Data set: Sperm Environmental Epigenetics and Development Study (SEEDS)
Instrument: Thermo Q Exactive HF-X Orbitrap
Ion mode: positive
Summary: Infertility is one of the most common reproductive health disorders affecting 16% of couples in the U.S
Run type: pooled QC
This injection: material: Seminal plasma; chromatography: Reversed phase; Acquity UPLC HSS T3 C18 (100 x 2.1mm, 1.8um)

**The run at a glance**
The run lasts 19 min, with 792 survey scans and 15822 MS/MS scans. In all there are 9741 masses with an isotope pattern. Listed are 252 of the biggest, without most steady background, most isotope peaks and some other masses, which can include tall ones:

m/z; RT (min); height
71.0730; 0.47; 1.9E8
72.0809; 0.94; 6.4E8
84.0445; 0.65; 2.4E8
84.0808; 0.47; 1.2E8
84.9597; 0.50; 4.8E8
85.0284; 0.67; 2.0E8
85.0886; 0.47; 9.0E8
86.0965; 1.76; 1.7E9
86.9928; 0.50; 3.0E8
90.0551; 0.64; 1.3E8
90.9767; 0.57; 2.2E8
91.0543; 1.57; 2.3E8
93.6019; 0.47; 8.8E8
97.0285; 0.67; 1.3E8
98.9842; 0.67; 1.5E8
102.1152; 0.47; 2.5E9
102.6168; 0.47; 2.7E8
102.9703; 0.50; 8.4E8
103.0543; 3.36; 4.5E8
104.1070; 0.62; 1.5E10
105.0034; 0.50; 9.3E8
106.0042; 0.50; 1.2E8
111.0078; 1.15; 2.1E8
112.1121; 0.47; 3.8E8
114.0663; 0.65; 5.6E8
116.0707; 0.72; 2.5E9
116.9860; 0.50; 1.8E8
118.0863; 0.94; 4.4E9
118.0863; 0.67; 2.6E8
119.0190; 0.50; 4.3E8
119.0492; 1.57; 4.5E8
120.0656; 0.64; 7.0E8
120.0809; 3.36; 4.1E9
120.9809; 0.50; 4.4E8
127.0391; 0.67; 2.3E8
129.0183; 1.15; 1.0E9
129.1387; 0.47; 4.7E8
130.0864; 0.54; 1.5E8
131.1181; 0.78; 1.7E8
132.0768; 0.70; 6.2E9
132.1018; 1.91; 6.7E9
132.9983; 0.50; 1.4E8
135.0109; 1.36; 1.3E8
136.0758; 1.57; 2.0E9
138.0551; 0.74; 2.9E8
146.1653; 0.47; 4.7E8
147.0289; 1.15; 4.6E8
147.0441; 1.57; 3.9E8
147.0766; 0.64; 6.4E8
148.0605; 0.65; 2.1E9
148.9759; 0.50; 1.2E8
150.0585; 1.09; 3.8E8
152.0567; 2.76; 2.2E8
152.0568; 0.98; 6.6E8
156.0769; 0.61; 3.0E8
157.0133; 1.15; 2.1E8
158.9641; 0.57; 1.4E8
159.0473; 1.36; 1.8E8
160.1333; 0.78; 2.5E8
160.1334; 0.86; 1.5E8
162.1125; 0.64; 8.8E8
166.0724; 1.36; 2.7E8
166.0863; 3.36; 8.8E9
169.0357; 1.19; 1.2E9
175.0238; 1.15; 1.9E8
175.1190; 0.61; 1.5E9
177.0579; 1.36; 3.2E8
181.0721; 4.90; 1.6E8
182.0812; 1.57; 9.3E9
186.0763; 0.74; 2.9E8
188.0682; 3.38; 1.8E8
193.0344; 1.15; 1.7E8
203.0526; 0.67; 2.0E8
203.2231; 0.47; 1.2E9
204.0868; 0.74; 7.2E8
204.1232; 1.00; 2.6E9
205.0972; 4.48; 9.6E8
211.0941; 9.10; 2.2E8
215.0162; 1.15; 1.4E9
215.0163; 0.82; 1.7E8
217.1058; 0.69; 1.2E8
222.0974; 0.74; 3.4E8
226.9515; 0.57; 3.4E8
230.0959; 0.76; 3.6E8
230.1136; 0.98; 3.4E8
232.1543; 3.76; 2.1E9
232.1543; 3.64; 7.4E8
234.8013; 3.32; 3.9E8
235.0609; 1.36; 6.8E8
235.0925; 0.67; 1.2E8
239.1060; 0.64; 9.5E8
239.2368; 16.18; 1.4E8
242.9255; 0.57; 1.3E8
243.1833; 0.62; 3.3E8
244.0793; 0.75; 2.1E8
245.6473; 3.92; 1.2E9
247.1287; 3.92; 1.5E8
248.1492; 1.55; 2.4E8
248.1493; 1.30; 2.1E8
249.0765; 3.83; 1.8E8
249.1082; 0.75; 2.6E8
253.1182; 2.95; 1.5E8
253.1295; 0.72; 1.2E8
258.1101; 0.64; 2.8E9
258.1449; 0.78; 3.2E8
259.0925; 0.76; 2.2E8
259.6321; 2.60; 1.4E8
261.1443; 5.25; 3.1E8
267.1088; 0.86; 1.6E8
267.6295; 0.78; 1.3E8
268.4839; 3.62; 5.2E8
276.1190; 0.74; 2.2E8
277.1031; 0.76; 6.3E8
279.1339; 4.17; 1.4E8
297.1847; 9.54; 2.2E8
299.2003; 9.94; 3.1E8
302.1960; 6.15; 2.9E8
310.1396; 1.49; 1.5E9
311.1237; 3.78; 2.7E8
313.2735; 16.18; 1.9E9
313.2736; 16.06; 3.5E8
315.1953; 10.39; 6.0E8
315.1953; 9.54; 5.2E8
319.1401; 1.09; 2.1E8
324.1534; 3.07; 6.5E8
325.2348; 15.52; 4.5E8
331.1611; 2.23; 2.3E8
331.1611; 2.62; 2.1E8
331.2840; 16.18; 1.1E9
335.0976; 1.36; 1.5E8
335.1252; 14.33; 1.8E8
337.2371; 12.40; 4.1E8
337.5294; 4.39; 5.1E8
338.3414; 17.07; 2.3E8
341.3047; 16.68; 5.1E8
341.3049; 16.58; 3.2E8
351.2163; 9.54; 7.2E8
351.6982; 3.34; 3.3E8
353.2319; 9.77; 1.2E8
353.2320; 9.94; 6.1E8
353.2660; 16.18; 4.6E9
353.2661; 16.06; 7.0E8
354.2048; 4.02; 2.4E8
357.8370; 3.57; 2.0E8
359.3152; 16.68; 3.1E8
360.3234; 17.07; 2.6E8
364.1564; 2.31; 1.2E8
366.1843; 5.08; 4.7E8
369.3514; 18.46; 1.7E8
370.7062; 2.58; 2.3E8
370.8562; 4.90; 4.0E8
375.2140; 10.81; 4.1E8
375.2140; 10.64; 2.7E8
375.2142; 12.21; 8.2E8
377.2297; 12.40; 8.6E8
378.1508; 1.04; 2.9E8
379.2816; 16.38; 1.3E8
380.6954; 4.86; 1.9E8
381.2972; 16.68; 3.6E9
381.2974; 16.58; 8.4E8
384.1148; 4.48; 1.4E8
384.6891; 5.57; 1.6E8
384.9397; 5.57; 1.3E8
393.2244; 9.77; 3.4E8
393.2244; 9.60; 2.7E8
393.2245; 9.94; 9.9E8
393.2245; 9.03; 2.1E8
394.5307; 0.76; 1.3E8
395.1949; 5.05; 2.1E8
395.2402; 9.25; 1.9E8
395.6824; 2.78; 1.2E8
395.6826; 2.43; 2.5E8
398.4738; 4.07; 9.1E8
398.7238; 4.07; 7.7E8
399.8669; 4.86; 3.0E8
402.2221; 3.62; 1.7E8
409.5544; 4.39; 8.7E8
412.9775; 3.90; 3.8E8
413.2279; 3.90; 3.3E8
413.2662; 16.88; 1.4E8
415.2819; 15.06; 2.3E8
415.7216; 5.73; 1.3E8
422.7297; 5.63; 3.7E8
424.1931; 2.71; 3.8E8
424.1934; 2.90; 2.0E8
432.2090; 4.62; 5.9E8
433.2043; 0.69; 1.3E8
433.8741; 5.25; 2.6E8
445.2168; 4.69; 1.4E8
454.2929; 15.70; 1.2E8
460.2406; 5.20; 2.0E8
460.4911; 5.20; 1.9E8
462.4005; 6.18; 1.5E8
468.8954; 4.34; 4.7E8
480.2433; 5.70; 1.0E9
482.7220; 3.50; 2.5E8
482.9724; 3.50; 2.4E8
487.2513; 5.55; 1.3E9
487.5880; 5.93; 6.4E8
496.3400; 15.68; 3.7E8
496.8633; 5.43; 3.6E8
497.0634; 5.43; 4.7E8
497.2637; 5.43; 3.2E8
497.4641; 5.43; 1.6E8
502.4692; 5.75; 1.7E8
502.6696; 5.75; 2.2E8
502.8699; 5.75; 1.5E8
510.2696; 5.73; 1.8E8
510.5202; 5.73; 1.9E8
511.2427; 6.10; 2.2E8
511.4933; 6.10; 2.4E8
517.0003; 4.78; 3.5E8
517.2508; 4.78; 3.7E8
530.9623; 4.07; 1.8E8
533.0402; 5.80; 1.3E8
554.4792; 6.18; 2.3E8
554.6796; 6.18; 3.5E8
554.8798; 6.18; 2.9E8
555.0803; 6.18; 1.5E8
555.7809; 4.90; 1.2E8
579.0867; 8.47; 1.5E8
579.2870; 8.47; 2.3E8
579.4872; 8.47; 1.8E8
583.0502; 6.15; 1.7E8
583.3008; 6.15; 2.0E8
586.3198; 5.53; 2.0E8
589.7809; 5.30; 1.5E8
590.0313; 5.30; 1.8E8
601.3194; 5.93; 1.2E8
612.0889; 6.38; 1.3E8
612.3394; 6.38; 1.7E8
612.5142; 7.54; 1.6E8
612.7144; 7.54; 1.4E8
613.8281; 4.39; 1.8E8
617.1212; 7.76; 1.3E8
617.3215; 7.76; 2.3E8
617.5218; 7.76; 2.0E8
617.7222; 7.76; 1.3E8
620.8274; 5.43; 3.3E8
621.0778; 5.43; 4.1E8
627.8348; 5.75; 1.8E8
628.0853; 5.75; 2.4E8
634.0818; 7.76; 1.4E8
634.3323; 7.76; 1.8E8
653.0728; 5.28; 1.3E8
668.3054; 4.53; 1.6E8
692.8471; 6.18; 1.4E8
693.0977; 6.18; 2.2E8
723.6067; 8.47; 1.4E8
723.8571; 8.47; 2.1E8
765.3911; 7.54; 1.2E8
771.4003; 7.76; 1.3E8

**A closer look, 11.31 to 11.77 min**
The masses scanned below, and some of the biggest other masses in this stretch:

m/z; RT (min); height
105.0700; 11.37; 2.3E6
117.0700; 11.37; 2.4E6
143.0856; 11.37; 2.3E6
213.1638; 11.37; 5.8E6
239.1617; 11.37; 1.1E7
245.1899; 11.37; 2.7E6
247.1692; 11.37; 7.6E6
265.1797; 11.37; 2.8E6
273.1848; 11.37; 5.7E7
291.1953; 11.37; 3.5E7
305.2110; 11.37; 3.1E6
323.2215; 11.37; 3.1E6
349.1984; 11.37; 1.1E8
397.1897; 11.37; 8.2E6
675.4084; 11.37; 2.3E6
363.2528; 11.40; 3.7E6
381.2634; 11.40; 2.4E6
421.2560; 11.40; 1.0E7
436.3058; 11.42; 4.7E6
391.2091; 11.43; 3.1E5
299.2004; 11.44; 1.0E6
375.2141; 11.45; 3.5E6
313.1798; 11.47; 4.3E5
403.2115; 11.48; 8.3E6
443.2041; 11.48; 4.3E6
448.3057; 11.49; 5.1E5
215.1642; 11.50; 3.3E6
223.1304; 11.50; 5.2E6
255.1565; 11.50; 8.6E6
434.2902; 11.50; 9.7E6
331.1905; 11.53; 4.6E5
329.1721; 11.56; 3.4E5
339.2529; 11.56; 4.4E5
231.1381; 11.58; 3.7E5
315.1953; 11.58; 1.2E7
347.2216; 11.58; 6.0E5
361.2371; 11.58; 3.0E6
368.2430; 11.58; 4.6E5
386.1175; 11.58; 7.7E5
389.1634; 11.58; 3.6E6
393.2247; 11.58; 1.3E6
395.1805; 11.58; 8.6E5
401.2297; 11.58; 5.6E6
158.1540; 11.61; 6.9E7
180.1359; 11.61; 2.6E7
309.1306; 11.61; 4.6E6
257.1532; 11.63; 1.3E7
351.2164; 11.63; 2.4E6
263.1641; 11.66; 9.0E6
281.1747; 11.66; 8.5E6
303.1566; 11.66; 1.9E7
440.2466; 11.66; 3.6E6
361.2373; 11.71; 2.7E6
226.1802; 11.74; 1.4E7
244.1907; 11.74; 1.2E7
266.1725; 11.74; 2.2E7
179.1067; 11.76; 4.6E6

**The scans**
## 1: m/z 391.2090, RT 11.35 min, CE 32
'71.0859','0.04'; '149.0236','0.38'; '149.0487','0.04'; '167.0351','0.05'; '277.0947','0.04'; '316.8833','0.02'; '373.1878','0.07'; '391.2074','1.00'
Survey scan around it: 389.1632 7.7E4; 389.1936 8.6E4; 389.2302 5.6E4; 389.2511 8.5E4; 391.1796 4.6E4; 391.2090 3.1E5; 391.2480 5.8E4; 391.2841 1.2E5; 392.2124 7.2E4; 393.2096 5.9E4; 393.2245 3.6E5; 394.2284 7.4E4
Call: C20H32NaO6+; most likely C20H32O6 as [M+Na]+. No structure assigned. A better scan would help confirm this. Estimated probability 0.77.
Peaks: 391.2074 C20H32NaO6+ (precursor) | 149.0236 C8H5O3+ | 71.0859 C5H11+

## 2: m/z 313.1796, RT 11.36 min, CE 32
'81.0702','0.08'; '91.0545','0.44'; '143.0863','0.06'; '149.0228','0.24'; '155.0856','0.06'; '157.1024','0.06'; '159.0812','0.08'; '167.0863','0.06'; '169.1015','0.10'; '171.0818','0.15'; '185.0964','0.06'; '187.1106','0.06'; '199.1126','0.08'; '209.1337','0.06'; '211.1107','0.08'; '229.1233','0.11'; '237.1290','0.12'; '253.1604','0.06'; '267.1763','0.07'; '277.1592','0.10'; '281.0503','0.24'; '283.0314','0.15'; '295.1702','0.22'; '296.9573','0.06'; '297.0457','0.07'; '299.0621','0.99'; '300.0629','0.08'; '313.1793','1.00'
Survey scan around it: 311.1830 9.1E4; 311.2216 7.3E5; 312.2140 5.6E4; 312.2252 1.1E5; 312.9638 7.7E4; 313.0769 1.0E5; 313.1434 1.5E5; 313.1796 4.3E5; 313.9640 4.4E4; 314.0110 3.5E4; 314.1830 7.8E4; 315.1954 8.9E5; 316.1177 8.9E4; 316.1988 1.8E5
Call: Neutral losses: H2O to 295.1702, 2 H2O to 277.1592. Small ions: 169.1015 C13H13+, 167.0863 C13H11+, 155.0856 C12H11+, 91.0545 C7H7+, 81.0702 C6H9+.

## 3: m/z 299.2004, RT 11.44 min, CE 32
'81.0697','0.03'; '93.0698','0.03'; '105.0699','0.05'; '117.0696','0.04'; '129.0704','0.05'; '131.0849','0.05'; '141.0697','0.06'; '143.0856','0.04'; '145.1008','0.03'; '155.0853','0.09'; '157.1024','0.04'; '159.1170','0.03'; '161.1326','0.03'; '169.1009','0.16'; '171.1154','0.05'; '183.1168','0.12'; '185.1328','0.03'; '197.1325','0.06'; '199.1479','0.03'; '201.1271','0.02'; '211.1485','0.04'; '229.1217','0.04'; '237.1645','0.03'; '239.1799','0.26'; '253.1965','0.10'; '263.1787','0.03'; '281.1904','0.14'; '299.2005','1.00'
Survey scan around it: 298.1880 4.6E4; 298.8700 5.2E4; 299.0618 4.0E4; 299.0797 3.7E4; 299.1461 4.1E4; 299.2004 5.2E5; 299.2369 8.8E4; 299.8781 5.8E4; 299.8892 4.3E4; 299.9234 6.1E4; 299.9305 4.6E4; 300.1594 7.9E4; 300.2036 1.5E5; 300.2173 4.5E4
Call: The ion is C20H27O2+. Estimated probability 1.00.
Peaks: 299.2005 C20H27O2+ (precursor) | 281.1904 C20H25O+ (H2O lost) | 263.1787 C20H23+ (2 H2O lost) | 239.1799 C18H23+ (C2H4O2 lost) | 237.1645 C18H21+ (C2H6O2 lost) | 229.1217 C15H17O2+ (C5H10 lost) | 211.1485 C16H19+ (C4H8O2 lost) | 201.1271 C14H17O+ (C6H10O lost) | 199.1479 C15H19+ | 197.1325 C15H17+ | 185.1328 C14H17+ | 183.1168 C14H15+ | 169.1009 C13H13+ | 161.1326 C12H17+ | 159.1170 C12H15+ | 155.0853 C12H11+ | 145.1008 C11H13+ | 143.0856 C11H11+ | 141.0697 C11H9+ | 131.0849 C10H11+ | 129.0704 C10H9+ | 117.0696 C9H9+ | 105.0699 C8H9+ | 93.0698 C7H9+ | 81.0697 C6H9+

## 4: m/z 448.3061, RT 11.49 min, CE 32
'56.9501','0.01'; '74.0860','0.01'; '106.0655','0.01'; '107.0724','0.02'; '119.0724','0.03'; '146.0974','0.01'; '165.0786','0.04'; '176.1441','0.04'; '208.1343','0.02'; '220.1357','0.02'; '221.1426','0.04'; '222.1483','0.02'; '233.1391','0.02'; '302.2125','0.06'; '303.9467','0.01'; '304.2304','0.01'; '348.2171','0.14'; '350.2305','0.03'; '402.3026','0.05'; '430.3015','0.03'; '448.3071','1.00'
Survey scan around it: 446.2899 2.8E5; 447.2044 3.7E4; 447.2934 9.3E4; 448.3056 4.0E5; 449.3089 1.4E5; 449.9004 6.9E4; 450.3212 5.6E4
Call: The ion is C26H42NO5+. Estimated probability 0.97.
Peaks: 448.3071 C26H42NO5+ (precursor) | 348.2171 C20H30NO4+ | 302.2125 C19H28NO2+ | 233.1391 C11H21O5+ | 222.1483 C13H20NO2+ | 208.1343 C12H18NO2+ | 176.1441 C12H18N+ | 165.0786 C9H11NO2+• | 146.0974 C10H12N+ | 119.0724 C8H9N+• | 107.0724 C7H9N+• | 106.0655 C7H8N+

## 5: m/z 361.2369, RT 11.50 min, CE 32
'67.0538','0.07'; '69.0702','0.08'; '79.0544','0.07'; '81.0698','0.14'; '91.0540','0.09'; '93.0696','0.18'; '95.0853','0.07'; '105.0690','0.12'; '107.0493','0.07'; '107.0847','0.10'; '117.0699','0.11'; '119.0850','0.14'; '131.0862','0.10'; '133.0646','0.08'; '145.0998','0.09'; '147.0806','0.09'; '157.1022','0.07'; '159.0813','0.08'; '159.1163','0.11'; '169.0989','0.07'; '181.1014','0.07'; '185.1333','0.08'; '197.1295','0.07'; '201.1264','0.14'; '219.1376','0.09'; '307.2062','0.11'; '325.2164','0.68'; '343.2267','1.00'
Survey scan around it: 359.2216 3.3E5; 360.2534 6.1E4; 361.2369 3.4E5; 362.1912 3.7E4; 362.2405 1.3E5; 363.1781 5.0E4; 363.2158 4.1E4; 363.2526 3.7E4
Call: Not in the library, but it fragments like Carda-5,20(22)-dienolide, 3,14-dihydroxy-, (3beta,9xi)- (CC12CCC(O)CC1=CCC1C2CCC2(C)C(C3=CC(=O)OC3)CCC12O) offset by -12.0000 = -C. That gives C22H32O4 ([M+H]+). Treat the relationship as a lead only.
Peaks: 343.2267 C22H31O3+ (H2O lost) | 325.2164 C22H29O2+ (2 H2O lost) | 307.2062 C22H27O+ (3 H2O lost) | 159.1163 C12H15+ | 157.1022 C12H13+ | 131.0862 C10H11+ | 119.0850 C9H11+ | 117.0699 C9H9+ | 107.0847 C8H11+ | 105.0690 C8H9+ | 95.0853 C7H11+ | 93.0696 C7H9+ | 91.0540 C7H7+ | 81.0698 C6H9+ | 79.0544 C6H7+ | 69.0702 C5H9+ | 67.0538 C5H7+

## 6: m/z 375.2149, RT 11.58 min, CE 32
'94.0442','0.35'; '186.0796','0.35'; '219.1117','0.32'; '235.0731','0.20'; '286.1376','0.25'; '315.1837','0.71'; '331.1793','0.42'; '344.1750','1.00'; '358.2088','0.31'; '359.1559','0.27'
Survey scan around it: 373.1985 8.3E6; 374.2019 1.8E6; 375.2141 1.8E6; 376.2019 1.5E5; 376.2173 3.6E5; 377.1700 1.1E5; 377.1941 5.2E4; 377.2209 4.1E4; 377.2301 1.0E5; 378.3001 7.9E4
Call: The ion is C20H32NaO5+. A better scan would help confirm this. Some main peaks are unassigned, so the spectrum may be mixed.

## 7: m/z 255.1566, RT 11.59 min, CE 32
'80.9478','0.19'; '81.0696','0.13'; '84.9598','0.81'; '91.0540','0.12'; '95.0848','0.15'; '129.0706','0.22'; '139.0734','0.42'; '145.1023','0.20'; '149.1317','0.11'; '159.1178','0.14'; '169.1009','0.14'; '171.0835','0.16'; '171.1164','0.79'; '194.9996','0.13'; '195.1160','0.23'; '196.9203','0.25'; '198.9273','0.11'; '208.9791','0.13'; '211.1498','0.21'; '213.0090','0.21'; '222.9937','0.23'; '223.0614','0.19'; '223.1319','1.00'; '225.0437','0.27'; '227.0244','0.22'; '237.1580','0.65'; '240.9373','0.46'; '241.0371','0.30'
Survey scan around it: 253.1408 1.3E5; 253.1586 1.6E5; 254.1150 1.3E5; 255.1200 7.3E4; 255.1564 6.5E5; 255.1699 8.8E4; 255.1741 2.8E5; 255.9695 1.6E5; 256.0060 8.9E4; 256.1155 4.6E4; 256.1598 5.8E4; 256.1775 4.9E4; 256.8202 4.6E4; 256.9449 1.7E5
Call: Unknown.

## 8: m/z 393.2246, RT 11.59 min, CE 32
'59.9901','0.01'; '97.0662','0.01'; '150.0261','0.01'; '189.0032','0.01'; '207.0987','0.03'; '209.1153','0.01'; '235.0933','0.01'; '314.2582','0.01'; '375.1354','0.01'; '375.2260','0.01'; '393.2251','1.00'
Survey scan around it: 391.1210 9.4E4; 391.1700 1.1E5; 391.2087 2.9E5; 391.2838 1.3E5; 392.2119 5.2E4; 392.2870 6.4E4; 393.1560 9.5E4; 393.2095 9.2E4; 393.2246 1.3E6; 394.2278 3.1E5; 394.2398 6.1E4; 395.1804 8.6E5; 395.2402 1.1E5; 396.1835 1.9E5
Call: C20H34NaO6+; most likely C20H34O6 as [M+Na]+. No structure assigned.

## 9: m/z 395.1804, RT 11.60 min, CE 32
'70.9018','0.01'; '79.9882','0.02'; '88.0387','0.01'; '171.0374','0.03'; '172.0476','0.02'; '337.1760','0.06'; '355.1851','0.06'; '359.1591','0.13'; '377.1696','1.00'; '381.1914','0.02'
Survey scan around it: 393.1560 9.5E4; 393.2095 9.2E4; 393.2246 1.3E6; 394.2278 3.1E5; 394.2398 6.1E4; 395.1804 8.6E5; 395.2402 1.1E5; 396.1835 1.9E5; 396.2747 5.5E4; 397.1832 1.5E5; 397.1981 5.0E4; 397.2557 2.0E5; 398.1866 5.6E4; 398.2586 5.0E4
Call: Formula candidates: C17H28N2NaO7+ 0.35. Neutral losses: H2O to 377.1696, 2 H2O to 359.1591.

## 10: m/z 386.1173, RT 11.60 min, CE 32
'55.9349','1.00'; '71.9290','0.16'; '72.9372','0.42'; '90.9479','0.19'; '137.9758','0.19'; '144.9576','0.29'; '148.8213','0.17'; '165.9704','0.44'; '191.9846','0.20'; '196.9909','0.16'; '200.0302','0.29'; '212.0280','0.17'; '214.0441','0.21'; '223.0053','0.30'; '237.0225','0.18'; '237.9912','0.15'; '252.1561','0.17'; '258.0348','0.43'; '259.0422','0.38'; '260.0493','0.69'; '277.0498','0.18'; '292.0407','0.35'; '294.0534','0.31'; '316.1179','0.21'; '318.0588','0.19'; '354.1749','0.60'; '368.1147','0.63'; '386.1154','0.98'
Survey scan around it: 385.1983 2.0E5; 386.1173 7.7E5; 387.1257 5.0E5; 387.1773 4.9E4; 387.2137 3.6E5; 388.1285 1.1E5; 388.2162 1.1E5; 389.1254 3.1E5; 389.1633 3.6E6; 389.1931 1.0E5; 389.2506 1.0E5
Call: Reads as iron adduct ion (FeC17H29NO3Cl+). Estimated probability 0.78.

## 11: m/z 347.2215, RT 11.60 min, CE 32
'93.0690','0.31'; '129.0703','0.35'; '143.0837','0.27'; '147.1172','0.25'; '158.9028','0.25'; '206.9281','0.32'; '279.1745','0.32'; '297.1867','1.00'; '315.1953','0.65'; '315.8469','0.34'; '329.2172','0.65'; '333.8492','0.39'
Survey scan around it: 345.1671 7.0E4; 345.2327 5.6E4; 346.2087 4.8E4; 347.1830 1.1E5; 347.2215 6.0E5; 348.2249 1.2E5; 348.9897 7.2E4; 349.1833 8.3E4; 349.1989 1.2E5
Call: The ion is C21H31O4+.

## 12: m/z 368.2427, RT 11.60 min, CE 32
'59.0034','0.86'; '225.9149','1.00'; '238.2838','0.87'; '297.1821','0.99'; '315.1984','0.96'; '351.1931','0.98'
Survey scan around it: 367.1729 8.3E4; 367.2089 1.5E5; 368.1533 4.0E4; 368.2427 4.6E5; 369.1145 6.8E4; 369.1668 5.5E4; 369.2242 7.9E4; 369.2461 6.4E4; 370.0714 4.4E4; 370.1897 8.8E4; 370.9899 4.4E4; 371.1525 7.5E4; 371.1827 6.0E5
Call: Ion formula probably C20H34NO5+.

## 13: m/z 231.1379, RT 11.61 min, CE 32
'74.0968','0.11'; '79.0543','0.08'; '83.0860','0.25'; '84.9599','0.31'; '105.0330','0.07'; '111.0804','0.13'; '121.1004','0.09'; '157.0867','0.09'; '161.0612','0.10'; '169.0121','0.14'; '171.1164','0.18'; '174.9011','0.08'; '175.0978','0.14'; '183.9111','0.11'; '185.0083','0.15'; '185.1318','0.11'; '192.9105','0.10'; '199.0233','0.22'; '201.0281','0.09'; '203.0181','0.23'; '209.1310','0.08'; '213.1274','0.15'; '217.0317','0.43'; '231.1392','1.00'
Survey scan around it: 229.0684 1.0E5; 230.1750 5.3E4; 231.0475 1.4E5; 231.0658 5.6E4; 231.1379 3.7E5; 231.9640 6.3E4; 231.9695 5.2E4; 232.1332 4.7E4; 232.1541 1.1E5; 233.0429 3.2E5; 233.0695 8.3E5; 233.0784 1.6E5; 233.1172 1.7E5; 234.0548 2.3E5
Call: The ion is C15H19O2+. Some main peaks are unassigned, so the spectrum may be mixed.

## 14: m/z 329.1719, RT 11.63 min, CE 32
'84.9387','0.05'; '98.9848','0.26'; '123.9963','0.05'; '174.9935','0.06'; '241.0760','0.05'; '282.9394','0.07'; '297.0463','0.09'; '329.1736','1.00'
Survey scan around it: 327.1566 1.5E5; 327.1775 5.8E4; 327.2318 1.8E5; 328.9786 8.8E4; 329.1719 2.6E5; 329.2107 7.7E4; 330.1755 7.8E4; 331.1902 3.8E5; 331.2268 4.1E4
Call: Ion formula probably C18H26NaO4+. A better scan would help confirm this.

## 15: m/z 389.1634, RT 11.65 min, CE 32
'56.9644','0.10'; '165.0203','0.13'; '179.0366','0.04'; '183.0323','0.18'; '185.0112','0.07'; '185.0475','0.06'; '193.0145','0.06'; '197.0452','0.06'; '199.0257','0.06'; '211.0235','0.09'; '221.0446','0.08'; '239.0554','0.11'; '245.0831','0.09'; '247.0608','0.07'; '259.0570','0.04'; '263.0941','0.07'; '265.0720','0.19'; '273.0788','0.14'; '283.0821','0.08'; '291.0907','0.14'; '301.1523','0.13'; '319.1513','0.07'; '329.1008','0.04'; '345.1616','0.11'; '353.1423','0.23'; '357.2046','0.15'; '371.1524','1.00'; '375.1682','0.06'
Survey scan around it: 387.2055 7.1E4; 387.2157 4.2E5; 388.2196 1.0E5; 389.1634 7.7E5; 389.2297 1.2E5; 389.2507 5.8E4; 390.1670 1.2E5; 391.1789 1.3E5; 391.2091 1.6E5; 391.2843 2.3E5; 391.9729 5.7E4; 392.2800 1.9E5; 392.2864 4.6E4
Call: Likely metal adduct ion. Estimated probability 0.59.

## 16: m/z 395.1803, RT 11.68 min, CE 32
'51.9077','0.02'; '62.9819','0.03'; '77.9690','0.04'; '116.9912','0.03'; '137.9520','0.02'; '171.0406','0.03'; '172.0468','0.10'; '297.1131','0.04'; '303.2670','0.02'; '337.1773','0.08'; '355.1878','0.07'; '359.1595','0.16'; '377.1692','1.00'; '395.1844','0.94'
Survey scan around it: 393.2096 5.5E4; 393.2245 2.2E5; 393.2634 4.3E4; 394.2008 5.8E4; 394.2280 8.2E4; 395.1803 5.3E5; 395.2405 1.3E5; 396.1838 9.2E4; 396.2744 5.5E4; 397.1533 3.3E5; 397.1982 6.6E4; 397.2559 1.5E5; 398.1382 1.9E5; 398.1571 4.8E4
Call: Neutral losses: H2O to 377.1692, 2 H2O to 359.1595.

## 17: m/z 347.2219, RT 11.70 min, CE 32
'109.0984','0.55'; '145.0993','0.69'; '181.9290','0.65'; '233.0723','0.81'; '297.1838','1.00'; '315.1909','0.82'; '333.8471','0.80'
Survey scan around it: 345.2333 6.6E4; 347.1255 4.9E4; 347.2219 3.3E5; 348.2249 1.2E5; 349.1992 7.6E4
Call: Ion formula probably C21H31O4+. Some main peaks are unassigned, so the spectrum may be mixed.

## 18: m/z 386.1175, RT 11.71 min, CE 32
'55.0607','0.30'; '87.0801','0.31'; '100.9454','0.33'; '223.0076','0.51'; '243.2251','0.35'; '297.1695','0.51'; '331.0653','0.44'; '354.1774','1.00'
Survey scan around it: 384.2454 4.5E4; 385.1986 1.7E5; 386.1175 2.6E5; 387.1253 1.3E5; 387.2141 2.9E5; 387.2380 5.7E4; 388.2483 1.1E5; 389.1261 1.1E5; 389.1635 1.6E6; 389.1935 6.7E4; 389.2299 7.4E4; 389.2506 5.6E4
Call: Reads as iron adduct ion (FeC17H29NO3Cl+). A better scan would help confirm this. Estimated probability 0.77.

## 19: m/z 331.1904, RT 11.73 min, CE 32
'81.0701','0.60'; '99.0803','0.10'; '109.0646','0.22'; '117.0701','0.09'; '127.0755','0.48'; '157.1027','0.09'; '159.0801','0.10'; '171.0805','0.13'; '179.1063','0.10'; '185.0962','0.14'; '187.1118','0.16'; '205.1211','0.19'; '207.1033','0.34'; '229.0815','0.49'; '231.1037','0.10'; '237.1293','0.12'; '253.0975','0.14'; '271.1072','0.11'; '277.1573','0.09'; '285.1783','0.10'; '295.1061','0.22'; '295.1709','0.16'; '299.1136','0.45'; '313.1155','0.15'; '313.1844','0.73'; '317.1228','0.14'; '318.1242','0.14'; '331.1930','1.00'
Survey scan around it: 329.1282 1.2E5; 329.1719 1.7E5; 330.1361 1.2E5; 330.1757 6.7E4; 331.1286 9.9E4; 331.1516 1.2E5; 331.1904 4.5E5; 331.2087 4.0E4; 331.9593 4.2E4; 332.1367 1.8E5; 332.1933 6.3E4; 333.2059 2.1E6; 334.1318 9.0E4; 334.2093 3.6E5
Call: Small ions: 127.0755 C7H11O2+, 117.0701 C9H9+, 109.0646 C7H9O+, 99.0803 C6H11O+, 81.0701 C6H9+.

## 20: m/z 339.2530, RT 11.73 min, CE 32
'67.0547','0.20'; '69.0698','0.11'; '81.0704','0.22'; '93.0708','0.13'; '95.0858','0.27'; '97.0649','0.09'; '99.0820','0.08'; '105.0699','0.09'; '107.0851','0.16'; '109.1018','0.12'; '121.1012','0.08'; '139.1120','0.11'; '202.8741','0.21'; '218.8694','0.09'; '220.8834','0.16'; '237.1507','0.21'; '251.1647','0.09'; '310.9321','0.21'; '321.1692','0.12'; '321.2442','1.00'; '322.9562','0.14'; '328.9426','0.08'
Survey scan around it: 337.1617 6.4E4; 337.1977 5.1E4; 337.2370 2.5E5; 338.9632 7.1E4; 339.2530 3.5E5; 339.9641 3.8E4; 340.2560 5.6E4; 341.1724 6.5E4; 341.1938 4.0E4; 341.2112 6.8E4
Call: C20H35O4+; most likely C20H34O4 as [M+H]+. No structure assigned.

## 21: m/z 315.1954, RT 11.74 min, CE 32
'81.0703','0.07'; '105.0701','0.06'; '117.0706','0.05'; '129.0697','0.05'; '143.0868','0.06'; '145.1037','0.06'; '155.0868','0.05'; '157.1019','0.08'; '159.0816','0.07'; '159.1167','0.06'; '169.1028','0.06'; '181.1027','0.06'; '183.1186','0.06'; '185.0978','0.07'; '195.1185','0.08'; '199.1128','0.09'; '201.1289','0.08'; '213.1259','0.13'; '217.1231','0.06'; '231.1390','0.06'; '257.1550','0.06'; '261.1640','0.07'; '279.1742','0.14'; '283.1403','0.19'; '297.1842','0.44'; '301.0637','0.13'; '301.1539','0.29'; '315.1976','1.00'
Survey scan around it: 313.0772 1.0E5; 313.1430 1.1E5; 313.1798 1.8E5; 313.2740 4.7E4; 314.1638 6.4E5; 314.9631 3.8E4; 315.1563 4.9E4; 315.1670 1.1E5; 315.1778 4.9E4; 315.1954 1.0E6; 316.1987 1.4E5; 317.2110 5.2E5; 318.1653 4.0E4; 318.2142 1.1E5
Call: The ion is C20H27O3+. A better scan would help confirm this. Estimated probability 0.98.
Peaks: 315.1976 C20H27O3+ (precursor) | 297.1842 C20H25O2+ (H2O lost) | 279.1742 C20H23O+ (2 H2O lost) | 261.1640 C20H21+ (3 H2O lost) | 231.1390 C15H19O2+ (C5H8O lost) | 217.1231 C14H17O2+ (C6H10O lost) | 199.1128 C14H15O+ | 159.1167 C12H15+ | 159.0816 C11H11O+ | 157.1019 C12H13+ | 129.0697 C10H9+ | 117.0706 C9H9+ | 105.0701 C8H9+ | 81.0703 C6H9+

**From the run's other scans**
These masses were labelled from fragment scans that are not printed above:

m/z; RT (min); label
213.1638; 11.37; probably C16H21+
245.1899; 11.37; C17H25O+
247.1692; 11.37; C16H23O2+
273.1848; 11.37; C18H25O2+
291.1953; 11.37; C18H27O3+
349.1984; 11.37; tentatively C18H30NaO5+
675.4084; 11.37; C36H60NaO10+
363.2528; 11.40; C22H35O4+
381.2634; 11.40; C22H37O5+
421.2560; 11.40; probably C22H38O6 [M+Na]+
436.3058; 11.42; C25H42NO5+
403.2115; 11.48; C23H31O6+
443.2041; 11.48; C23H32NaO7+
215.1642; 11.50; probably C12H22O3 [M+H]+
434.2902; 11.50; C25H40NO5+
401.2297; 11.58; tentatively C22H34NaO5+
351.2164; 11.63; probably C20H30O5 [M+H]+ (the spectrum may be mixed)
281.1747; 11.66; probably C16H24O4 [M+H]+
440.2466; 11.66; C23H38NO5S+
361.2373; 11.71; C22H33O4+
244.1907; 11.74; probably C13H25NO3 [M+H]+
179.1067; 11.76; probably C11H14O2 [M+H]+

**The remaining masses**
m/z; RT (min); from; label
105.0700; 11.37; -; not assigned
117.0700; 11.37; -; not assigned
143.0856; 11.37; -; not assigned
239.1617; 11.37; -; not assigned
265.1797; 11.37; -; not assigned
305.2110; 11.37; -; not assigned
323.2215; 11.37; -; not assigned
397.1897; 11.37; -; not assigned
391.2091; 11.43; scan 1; probably C20H32O6 [M+Na]+
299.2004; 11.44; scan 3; C20H27O2+
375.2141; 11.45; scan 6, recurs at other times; probably C20H32NaO5+ (the spectrum may be mixed) (perhaps background, or a peak's tail)
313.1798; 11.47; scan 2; not assigned
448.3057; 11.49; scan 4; C26H42NO5+
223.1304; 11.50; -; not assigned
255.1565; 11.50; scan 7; not assigned
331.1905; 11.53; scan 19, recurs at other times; not assigned (perhaps background, or a peak's tail)
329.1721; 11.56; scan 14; tentatively C18H26NaO4+
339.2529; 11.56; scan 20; probably C20H34O4 [M+H]+
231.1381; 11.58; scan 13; probably C15H19O2+ (the spectrum may be mixed)
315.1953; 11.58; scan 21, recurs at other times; probably C20H27O3+ (perhaps background, or a peak's tail)
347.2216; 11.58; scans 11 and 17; probably C21H31O4+
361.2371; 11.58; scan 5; probably C22H32O4 [M+H]+
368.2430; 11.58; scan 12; tentatively C20H34NO5+
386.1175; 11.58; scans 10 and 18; probably an iron adduct ion
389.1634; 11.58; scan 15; probably a metal adduct ion
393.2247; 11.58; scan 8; probably C20H34O6 [M+Na]+
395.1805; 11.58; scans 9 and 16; not assigned
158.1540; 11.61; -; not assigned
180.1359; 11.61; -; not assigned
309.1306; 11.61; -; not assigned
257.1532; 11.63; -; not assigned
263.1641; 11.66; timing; probably [M+H-H2O]+ of the molecule that gives 281.1747 (C16H24O4)
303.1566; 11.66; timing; probably [M+Na]+ of the molecule that gives 281.1747 (C16H24O4)
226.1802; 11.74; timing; probably [M+H-H2O]+ of the molecule that gives 244.1907 (C13H25NO3)
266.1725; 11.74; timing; probably [M+Na]+ of the molecule that gives 244.1907 (C13H25NO3)

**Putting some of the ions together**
- At 11.66 min, 3 masses probably come from one molecule, C16H24O4: 281.1747 [M+H]+, 303.1566 [M+Na]+ and 263.1641 [M+H-H2O]+.
- At 11.74 min, 3 masses probably come from one molecule, C13H25NO3: 244.1907 [M+H]+, 266.1725 [M+Na]+ and 226.1802 [M+H-H2O]+.